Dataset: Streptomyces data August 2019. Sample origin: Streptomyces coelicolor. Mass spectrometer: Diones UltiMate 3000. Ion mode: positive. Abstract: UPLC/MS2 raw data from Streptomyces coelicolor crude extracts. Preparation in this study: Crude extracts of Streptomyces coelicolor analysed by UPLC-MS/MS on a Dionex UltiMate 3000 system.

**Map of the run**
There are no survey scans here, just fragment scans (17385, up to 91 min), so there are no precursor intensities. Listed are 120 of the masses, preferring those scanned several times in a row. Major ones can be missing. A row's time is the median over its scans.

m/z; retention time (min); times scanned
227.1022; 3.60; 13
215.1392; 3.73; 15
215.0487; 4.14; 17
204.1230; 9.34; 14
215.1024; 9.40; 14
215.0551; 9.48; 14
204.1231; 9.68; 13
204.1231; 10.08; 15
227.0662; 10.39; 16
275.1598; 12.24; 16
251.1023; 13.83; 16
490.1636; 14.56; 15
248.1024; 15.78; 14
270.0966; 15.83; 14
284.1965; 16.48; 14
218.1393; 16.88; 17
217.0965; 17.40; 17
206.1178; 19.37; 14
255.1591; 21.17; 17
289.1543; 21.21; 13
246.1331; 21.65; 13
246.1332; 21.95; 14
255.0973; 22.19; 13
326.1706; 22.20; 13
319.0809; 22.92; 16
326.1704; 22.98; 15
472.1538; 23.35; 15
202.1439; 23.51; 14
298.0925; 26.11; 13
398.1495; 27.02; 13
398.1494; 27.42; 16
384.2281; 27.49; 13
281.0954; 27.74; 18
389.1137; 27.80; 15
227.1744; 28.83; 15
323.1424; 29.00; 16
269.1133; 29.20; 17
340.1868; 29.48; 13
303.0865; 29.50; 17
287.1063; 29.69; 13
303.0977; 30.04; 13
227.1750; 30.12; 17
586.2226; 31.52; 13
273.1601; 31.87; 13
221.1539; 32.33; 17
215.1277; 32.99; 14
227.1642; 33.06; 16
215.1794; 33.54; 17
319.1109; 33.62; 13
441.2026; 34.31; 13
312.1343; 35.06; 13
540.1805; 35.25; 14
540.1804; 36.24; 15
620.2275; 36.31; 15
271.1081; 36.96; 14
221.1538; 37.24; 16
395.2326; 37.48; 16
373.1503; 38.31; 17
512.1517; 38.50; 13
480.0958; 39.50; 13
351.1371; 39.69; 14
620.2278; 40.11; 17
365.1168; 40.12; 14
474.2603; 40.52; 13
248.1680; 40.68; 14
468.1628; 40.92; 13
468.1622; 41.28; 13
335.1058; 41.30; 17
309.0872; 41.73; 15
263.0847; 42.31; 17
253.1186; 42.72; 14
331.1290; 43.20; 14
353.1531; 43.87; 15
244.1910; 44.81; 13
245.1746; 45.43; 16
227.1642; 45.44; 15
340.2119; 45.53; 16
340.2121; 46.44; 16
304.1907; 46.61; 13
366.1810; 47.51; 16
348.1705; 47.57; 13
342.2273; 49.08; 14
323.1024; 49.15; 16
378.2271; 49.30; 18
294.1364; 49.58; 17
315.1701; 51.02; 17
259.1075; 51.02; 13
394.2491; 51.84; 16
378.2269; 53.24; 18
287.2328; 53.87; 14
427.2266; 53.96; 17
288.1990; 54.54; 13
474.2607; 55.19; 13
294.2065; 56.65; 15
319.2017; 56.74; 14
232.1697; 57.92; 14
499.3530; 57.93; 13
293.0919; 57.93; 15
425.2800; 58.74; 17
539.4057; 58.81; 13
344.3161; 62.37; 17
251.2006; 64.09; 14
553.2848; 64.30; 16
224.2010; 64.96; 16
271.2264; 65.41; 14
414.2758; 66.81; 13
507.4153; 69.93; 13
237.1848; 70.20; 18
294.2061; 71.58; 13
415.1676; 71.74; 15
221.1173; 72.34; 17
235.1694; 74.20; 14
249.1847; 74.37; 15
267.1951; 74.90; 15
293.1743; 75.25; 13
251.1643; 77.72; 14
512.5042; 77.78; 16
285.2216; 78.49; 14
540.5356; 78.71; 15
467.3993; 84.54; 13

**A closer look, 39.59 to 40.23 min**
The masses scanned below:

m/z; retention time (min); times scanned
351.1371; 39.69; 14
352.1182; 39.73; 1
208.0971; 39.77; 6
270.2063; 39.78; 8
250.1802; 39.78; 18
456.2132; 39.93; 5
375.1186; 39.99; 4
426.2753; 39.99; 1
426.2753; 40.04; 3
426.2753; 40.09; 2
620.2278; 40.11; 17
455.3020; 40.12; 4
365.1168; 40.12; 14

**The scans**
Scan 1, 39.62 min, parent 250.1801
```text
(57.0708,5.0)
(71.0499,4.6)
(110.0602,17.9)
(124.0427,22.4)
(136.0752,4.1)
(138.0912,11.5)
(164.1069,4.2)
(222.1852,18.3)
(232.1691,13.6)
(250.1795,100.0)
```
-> Likely formula C15H23NO2 ([M+H]+, ion C15H24NO2+).
Assigned peaks: 250.1795: C15H24NO2+ (precursor); 232.1691: C15H22NO+ (loss of H2O); 222.1852: C14H24NO+ (loss of CO); 164.1069: C10H14NO+ (loss of C5H10O); 138.0912: C8H12NO+; 136.0752: C8H10NO+; 110.0602: C6H8NO+; 71.0499: C4H7O+; 57.0708: C4H9+

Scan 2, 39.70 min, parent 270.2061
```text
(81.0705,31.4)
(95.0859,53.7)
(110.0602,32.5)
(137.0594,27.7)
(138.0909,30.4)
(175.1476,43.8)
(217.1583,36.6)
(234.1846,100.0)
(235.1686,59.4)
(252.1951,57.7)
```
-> The ion is C15H28NO3+.
Assigned peaks: 252.1951: C15H26NO2+ (loss of H2O); 235.1686: C15H23O2+ (loss of H2O + NH3); 234.1846: C15H24NO+ (loss of 2 H2O); 217.1583: C15H21O+ (loss of 2 H2O + NH3); 175.1476: C13H19+; 138.0909: C8H12NO+; 137.0594: C8H9O2+; 110.0602: C6H8NO+; 95.0859: C7H11+; 81.0705: C6H9+

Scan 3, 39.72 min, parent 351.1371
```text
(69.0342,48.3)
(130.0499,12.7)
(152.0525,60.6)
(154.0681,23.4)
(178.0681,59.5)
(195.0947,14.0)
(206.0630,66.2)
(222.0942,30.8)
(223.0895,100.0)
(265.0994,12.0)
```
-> Formula candidates: C17H23N2O4S+ 0.36. Losses from the precursor: C5H7NO3 to 222.0942. By mass alone: 130.0499 C5H8NO3+, 69.0342 C4H5O+.

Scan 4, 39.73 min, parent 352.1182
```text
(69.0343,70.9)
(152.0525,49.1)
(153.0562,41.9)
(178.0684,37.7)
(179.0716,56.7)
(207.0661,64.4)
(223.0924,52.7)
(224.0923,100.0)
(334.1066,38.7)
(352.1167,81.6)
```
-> Likely formula C20H17NO5 ([M+H]+, ion C20H18NO5+).

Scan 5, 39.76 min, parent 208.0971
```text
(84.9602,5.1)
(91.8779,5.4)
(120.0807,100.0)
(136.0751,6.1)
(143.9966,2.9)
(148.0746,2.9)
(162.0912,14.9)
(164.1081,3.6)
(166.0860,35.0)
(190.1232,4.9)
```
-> [M+H]+ of C11H13NO3; best candidate, uncertain: N-acetylphenylalanine, CC(=O)NC(Cc1ccccc1)C(=O)O. Likely class: Carboxylic acids and derivatives.
Chance of each structure for C11H13NO3 [M+H]+: N-acetylphenylalanine, CC(=O)NC(Cc1ccccc1)C(=O)O 61%; none of these 39%
Assigned peaks: 166.0860: C9H12NO2+ (loss of C2H2O); 162.0912: C10H12NO+ (loss of CH2O2); 136.0751: C8H10NO+ (loss of C3H4O2); 120.0807: C8H10N+ (loss of C3H4O3)

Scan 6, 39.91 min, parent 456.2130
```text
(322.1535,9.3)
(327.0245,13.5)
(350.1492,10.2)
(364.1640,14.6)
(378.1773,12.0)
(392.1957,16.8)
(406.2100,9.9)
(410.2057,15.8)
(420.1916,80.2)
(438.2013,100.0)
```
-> Likely formula C24H29N3O6 ([M+H]+, ion C24H30N3O6+).
Assigned peaks: 438.2013: C24H28N3O5+ (loss of H2O); 420.1916: C24H26N3O4+ (loss of 2 H2O); 410.2057: C23H28N3O4+ (loss of CH2O2); 392.1957: C23H26N3O3+ (loss of CH2O2 + H2O); 364.1640: C21H22N3O3+ (loss of C3H8O3); 350.1492: C20H20N3O3+; 322.1535: C19H20N3O2+

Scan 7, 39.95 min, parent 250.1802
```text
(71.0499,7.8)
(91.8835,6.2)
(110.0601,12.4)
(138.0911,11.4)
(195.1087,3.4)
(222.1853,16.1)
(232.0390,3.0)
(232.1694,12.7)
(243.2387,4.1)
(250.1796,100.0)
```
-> Likely formula C15H23NO2 ([M+H]+, ion C15H24NO2+).
Assigned peaks: 250.1796: C15H24NO2+ (precursor); 232.1694: C15H22NO+ (loss of H2O); 222.1853: C14H24NO+ (loss of CO); 138.0911: C8H12NO+; 110.0601: C6H8NO+; 71.0499: C4H7O+

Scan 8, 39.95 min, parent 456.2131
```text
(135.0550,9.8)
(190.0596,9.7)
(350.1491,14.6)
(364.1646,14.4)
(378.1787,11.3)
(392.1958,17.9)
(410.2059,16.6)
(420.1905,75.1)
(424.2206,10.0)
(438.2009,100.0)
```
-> Likely formula C24H29N3O6 ([M+H]+, ion C24H30N3O6+).
Assigned peaks: 438.2009: C24H28N3O5+ (loss of H2O); 420.1905: C24H26N3O4+ (loss of 2 H2O); 410.2059: C23H28N3O4+ (loss of CH2O2); 392.1958: C23H26N3O3+ (loss of CH2O2 + H2O); 378.1787: C22H24N3O3+ (loss of C2H6O3); 364.1646: C21H22N3O3+ (loss of C3H8O3); 350.1491: C20H20N3O3+; 190.0596: C9H8N3O2+; 135.0550: C7H7N2O+

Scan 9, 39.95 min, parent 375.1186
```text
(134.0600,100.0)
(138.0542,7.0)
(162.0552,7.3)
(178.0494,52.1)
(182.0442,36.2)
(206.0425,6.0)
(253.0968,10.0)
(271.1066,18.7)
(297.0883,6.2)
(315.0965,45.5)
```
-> Likely formula C18H18N2O7 ([M+H]+, ion C18H19N2O7+).
Assigned peaks: 315.0965: C16H15N2O5+ (loss of C2H4O2); 297.0883: C16H13N2O4+ (loss of C2H6O3); 271.1066: C15H15N2O3+; 253.0968: C15H13N2O2+; 182.0442: C8H8NO4+; 178.0494: C9H8NO3+; 162.0552: C9H8NO2+; 138.0542: C7H8NO2+; 134.0600: C8H8NO+

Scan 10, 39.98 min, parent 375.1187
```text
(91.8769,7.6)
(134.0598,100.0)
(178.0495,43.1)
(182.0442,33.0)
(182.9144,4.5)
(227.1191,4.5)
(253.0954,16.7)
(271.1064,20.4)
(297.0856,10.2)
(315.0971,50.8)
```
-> Likely formula C18H18N2O7 ([M+H]+, ion C18H19N2O7+).
Assigned peaks: 315.0971: C16H15N2O5+ (loss of C2H4O2); 297.0856: C16H13N2O4+ (loss of C2H6O3); 271.1064: C15H15N2O3+; 253.0954: C15H13N2O2+; 227.1191: C14H15N2O+; 182.0442: C8H8NO4+; 178.0495: C9H8NO3+; 134.0598: C8H8NO+

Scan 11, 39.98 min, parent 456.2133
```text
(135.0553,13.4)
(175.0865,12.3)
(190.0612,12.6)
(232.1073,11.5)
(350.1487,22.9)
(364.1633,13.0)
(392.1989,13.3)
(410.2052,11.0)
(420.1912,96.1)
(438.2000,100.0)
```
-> Likely formula C24H29N3O6 ([M+H]+, ion C24H30N3O6+). A better scan would help confirm this.
Assigned peaks: 438.2000: C24H28N3O5+ (loss of H2O); 420.1912: C24H26N3O4+ (loss of 2 H2O); 410.2052: C23H28N3O4+ (loss of CH2O2); 392.1989: C23H26N3O3+ (loss of CH2O2 + H2O); 364.1633: C21H22N3O3+ (loss of C3H8O3); 350.1487: C20H20N3O3+; 232.1073: C12H14N3O2+; 190.0612: C9H8N3O2+; 175.0865: C10H11N2O+; 135.0553: C7H7N2O+

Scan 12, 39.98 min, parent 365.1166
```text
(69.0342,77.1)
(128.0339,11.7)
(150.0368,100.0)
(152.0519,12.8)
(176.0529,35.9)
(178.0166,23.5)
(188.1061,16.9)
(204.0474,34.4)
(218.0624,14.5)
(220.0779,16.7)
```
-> Ion formula probably C17H21N2O5S+.
Assigned peaks: 220.0779: C12H14NOS+; 218.0624: C12H12NOS+; 204.0474: C11H10NOS+; 188.1061: C12H14NO+; 178.0166: C5H8NO4S+; 176.0529: C10H10NS+; 152.0519: C8H10NS+; 150.0368: C8H8NS+; 128.0339: C5H6NO3+; 69.0342: C4H5O+

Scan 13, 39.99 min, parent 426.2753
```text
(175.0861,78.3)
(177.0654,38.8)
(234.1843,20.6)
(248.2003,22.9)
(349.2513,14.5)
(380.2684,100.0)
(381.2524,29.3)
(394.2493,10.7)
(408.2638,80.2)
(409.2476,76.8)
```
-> Likely formula C25H35N3O3 ([M+H]+, ion C25H36N3O3+).
Assigned peaks: 409.2476: C25H33N2O3+ (loss of NH3); 408.2638: C25H34N3O2+ (loss of H2O); 394.2493: C24H32N3O2+ (loss of CH4O); 381.2524: C24H33N2O2+ (loss of CH3NO); 380.2684: C24H34N3O+ (loss of CH2O2); 248.2003: C16H26NO+; 234.1843: C15H24NO+; 177.0654: C9H9N2O2+; 175.0861: C10H11N2O+

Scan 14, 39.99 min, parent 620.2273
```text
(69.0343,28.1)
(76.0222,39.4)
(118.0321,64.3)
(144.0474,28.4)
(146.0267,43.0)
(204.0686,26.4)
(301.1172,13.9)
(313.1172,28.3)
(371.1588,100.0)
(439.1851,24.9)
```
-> By mass alone: 69.0343 C4H5O+.

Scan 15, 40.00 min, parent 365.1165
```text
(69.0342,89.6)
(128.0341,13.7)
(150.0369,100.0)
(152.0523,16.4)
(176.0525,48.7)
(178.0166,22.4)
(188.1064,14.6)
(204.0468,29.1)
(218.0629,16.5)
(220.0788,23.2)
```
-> Ion formula probably C17H21N2O5S+.
Assigned peaks: 220.0788: C12H14NOS+; 218.0629: C12H12NOS+; 204.0468: C11H10NOS+; 188.1064: C12H14NO+; 178.0166: C5H8NO4S+; 176.0525: C10H10NS+; 152.0523: C8H10NS+; 150.0369: C8H8NS+; 128.0341: C5H6NO3+; 69.0342: C4H5O+

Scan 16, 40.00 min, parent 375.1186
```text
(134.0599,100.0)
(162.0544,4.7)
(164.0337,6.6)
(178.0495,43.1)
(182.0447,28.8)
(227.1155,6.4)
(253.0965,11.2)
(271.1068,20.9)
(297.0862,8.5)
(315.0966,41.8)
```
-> Likely formula C18H18N2O7 ([M+H]+, ion C18H19N2O7+).
Assigned peaks: 315.0966: C16H15N2O5+ (loss of C2H4O2); 297.0862: C16H13N2O4+ (loss of C2H6O3); 271.1068: C15H15N2O3+; 253.0965: C15H13N2O2+; 182.0447: C8H8NO4+; 178.0495: C9H8NO3+; 164.0337: C8H6NO3+; 162.0544: C9H8NO2+; 134.0599: C8H8NO+

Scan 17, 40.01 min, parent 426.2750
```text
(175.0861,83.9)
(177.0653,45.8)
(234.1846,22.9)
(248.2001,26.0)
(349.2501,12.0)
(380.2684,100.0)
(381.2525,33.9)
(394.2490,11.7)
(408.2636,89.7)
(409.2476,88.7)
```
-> Likely formula C25H35N3O3 ([M+H]+, ion C25H36N3O3+).
Assigned peaks: 409.2476: C25H33N2O3+ (loss of NH3); 408.2636: C25H34N3O2+ (loss of H2O); 394.2490: C24H32N3O2+ (loss of CH4O); 381.2525: C24H33N2O2+ (loss of CH3NO); 380.2684: C24H34N3O+ (loss of CH2O2); 248.2001: C16H26NO+; 234.1846: C15H24NO+; 177.0653: C9H9N2O2+; 175.0861: C10H11N2O+

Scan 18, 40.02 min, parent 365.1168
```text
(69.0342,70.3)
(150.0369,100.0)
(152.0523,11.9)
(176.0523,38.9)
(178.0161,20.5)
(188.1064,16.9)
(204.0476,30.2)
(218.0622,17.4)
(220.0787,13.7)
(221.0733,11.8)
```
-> Ion formula probably C17H21N2O5S+.
Assigned peaks: 221.0733: C11H13N2OS+; 220.0787: C12H14NOS+; 218.0622: C12H12NOS+; 204.0476: C11H10NOS+; 188.1064: C12H14NO+; 178.0161: C5H8NO4S+; 176.0523: C10H10NS+; 152.0523: C8H10NS+; 150.0369: C8H8NS+; 69.0342: C4H5O+

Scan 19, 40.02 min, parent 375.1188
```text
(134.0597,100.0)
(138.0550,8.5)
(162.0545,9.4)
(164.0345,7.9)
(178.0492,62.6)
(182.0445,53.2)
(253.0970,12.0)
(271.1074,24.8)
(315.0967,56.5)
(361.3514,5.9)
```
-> Likely formula C18H18N2O7 ([M+H]+, ion C18H19N2O7+).
Assigned peaks: 315.0967: C16H15N2O5+ (loss of C2H4O2); 271.1074: C15H15N2O3+; 253.0970: C15H13N2O2+; 182.0445: C8H8NO4+; 178.0492: C9H8NO3+; 164.0345: C8H6NO3+; 162.0545: C9H8NO2+; 138.0550: C7H8NO2+; 134.0597: C8H8NO+

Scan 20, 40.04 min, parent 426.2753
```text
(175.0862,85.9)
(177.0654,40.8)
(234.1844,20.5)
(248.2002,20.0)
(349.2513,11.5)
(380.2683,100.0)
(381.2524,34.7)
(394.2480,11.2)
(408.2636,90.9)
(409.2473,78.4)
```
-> Likely formula C25H35N3O3 ([M+H]+, ion C25H36N3O3+).
Assigned peaks: 409.2473: C25H33N2O3+ (loss of NH3); 408.2636: C25H34N3O2+ (loss of H2O); 394.2480: C24H32N3O2+ (loss of CH4O); 381.2524: C24H33N2O2+ (loss of CH3NO); 380.2683: C24H34N3O+ (loss of CH2O2); 248.2002: C16H26NO+; 234.1844: C15H24NO+; 177.0654: C9H9N2O2+; 175.0862: C10H11N2O+

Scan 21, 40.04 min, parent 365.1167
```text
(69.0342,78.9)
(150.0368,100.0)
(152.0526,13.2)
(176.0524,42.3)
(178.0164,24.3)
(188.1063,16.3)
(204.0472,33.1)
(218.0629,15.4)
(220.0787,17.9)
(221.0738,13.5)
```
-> Ion formula probably C17H21N2O5S+.
Assigned peaks: 221.0738: C11H13N2OS+; 220.0787: C12H14NOS+; 218.0629: C12H12NOS+; 204.0472: C11H10NOS+; 188.1063: C12H14NO+; 178.0164: C5H8NO4S+; 176.0524: C10H10NS+; 152.0526: C8H10NS+; 150.0368: C8H8NS+; 69.0342: C4H5O+

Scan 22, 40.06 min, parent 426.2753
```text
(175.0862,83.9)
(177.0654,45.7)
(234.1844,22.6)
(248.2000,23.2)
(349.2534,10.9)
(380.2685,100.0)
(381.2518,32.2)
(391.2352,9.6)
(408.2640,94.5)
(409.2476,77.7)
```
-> Likely formula C25H35N3O3 ([M+H]+, ion C25H36N3O3+).
Assigned peaks: 409.2476: C25H33N2O3+ (loss of NH3); 408.2640: C25H34N3O2+ (loss of H2O); 391.2352: C25H31N2O2+ (loss of H2O + NH3); 381.2518: C24H33N2O2+ (loss of CH3NO); 380.2685: C24H34N3O+ (loss of CH2O2); 248.2000: C16H26NO+; 234.1844: C15H24NO+; 177.0654: C9H9N2O2+; 175.0862: C10H11N2O+

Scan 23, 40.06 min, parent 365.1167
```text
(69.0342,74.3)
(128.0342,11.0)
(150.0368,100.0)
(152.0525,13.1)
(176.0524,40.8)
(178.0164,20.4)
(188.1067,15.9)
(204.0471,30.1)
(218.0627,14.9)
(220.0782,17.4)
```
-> Ion formula probably C17H21N2O5S+.
Assigned peaks: 220.0782: C12H14NOS+; 218.0627: C12H12NOS+; 204.0471: C11H10NOS+; 188.1067: C12H14NO+; 178.0164: C5H8NO4S+; 176.0524: C10H10NS+; 152.0525: C8H10NS+; 150.0368: C8H8NS+; 128.0342: C5H6NO3+; 69.0342: C4H5O+

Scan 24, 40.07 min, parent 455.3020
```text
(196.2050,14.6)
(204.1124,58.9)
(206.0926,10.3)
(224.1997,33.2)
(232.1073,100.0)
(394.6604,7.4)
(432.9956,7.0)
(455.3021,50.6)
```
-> Formula candidates: C26H39N4O3+ 0.12.

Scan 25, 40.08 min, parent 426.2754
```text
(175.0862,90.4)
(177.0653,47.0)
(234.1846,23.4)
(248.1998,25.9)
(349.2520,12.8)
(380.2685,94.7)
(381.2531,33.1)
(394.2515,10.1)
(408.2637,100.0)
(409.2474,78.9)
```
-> Likely formula C25H35N3O3 ([M+H]+, ion C25H36N3O3+).
Assigned peaks: 409.2474: C25H33N2O3+ (loss of NH3); 408.2637: C25H34N3O2+ (loss of H2O); 394.2515: C24H32N3O2+ (loss of CH4O); 381.2531: C24H33N2O2+ (loss of CH3NO); 380.2685: C24H34N3O+ (loss of CH2O2); 248.1998: C16H26NO+; 234.1846: C15H24NO+; 177.0653: C9H9N2O2+; 175.0862: C10H11N2O+

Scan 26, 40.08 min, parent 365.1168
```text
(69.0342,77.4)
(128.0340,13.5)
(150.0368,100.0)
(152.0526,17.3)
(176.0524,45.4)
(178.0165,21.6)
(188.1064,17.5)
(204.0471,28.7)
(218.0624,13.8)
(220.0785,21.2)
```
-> Ion formula probably C17H21N2O5S+.
Assigned peaks: 220.0785: C12H14NOS+; 218.0624: C12H12NOS+; 204.0471: C11H10NOS+; 188.1064: C12H14NO+; 178.0165: C5H8NO4S+; 176.0524: C10H10NS+; 152.0526: C8H10NS+; 150.0368: C8H8NS+; 128.0340: C5H6NO3+; 69.0342: C4H5O+

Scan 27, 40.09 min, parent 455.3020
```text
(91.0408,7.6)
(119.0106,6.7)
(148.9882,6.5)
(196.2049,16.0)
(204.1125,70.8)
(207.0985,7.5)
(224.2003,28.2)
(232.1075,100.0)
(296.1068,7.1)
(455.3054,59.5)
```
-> Formula candidates: C26H39N4O3+ 0.09.

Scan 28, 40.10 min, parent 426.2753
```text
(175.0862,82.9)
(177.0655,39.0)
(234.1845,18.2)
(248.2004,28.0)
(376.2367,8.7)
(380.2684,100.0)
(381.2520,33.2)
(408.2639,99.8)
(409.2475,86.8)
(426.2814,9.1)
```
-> Likely formula C25H35N3O3 ([M+H]+, ion C25H36N3O3+).
Assigned peaks: 409.2475: C25H33N2O3+ (loss of NH3); 408.2639: C25H34N3O2+ (loss of H2O); 381.2520: C24H33N2O2+ (loss of CH3NO); 380.2684: C24H34N3O+ (loss of CH2O2); 376.2367: C24H30N3O+; 248.2004: C16H26NO+; 234.1845: C15H24NO+; 177.0655: C9H9N2O2+; 175.0862: C10H11N2O+

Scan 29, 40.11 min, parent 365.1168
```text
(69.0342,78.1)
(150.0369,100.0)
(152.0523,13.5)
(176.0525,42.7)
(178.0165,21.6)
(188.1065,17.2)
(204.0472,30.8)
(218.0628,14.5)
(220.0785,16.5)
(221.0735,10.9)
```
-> Ion formula probably C17H21N2O5S+.
Assigned peaks: 221.0735: C11H13N2OS+; 220.0785: C12H14NOS+; 218.0628: C12H12NOS+; 204.0472: C11H10NOS+; 188.1065: C12H14NO+; 178.0165: C5H8NO4S+; 176.0525: C10H10NS+; 152.0523: C8H10NS+; 150.0369: C8H8NS+; 69.0342: C4H5O+

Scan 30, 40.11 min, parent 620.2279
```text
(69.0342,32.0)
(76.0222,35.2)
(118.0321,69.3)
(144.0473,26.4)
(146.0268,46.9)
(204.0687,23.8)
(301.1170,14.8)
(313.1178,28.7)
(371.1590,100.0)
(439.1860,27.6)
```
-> By mass alone: 69.0342 C4H5O+.

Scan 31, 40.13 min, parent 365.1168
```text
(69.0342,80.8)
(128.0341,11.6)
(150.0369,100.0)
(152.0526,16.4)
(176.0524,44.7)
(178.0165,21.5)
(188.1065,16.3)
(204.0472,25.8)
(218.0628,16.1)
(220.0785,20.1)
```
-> Ion formula probably C17H21N2O5S+.
Assigned peaks: 220.0785: C12H14NOS+; 218.0628: C12H12NOS+; 204.0472: C11H10NOS+; 188.1065: C12H14NO+; 178.0165: C5H8NO4S+; 176.0524: C10H10NS+; 152.0526: C8H10NS+; 150.0369: C8H8NS+; 128.0341: C5H6NO3+; 69.0342: C4H5O+

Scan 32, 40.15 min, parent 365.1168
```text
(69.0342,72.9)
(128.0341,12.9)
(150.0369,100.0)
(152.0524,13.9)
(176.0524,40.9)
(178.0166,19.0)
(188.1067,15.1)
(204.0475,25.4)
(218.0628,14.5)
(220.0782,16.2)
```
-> Ion formula probably C17H21N2O5S+.
Assigned peaks: 220.0782: C12H14NOS+; 218.0628: C12H12NOS+; 204.0475: C11H10NOS+; 188.1067: C12H14NO+; 178.0166: C5H8NO4S+; 176.0524: C10H10NS+; 152.0524: C8H10NS+; 150.0369: C8H8NS+; 128.0341: C5H6NO3+; 69.0342: C4H5O+

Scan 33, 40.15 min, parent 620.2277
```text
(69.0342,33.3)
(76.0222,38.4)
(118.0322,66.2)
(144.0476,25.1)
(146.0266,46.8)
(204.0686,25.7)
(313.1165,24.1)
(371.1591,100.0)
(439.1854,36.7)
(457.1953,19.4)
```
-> By mass alone: 69.0342 C4H5O+.

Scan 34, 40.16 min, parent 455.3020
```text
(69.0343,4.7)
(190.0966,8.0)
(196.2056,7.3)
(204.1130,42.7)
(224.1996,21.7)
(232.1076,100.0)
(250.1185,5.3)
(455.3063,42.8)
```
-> Formula candidates: C26H39N4O3+ 0.12.

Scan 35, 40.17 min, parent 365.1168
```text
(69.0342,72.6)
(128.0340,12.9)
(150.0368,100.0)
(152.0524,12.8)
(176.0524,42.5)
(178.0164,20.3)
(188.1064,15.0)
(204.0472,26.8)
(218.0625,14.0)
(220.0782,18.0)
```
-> Ion formula probably C17H21N2O5S+.
Assigned peaks: 220.0782: C12H14NOS+; 218.0625: C12H12NOS+; 204.0472: C11H10NOS+; 188.1064: C12H14NO+; 178.0164: C5H8NO4S+; 176.0524: C10H10NS+; 152.0524: C8H10NS+; 150.0368: C8H8NS+; 128.0340: C5H6NO3+; 69.0342: C4H5O+

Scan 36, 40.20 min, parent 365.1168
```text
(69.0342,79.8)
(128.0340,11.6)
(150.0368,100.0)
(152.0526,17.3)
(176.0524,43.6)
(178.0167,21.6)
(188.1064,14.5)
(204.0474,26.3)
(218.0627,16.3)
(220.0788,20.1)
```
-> Ion formula probably C17H21N2O5S+.
Assigned peaks: 220.0788: C12H14NOS+; 218.0627: C12H12NOS+; 204.0474: C11H10NOS+; 188.1064: C12H14NO+; 178.0167: C5H8NO4S+; 176.0524: C10H10NS+; 152.0526: C8H10NS+; 150.0368: C8H8NS+; 128.0340: C5H6NO3+; 69.0342: C4H5O+

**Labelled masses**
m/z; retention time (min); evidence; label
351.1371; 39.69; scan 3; unassigned
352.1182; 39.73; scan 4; probably C20H17NO5 [M+H]+
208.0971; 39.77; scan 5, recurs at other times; tentatively N-acetylphenylalanine, C11H13NO3 [M+H]+ (perhaps background, or a peak's tail)
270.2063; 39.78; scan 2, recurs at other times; C15H28NO3+ (perhaps background, or a peak's tail)
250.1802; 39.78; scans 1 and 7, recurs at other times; probably C15H23NO2 [M+H]+ (perhaps background, or a peak's tail)
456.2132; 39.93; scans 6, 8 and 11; probably C24H29N3O6 [M+H]+
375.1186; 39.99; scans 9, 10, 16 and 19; probably C18H18N2O7 [M+H]+
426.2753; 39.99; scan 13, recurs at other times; probably C25H35N3O3 [M+H]+ (perhaps background, or a peak's tail)
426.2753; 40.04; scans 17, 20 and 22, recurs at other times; probably C25H35N3O3 [M+H]+ (perhaps background, or a peak's tail)
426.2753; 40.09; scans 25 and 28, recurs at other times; probably C25H35N3O3 [M+H]+ (perhaps background, or a peak's tail)
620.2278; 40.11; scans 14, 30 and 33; unassigned
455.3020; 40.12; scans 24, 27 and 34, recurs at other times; unassigned (perhaps background, or a peak's tail)
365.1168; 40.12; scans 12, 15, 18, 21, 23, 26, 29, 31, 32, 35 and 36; tentatively C17H21N2O5S+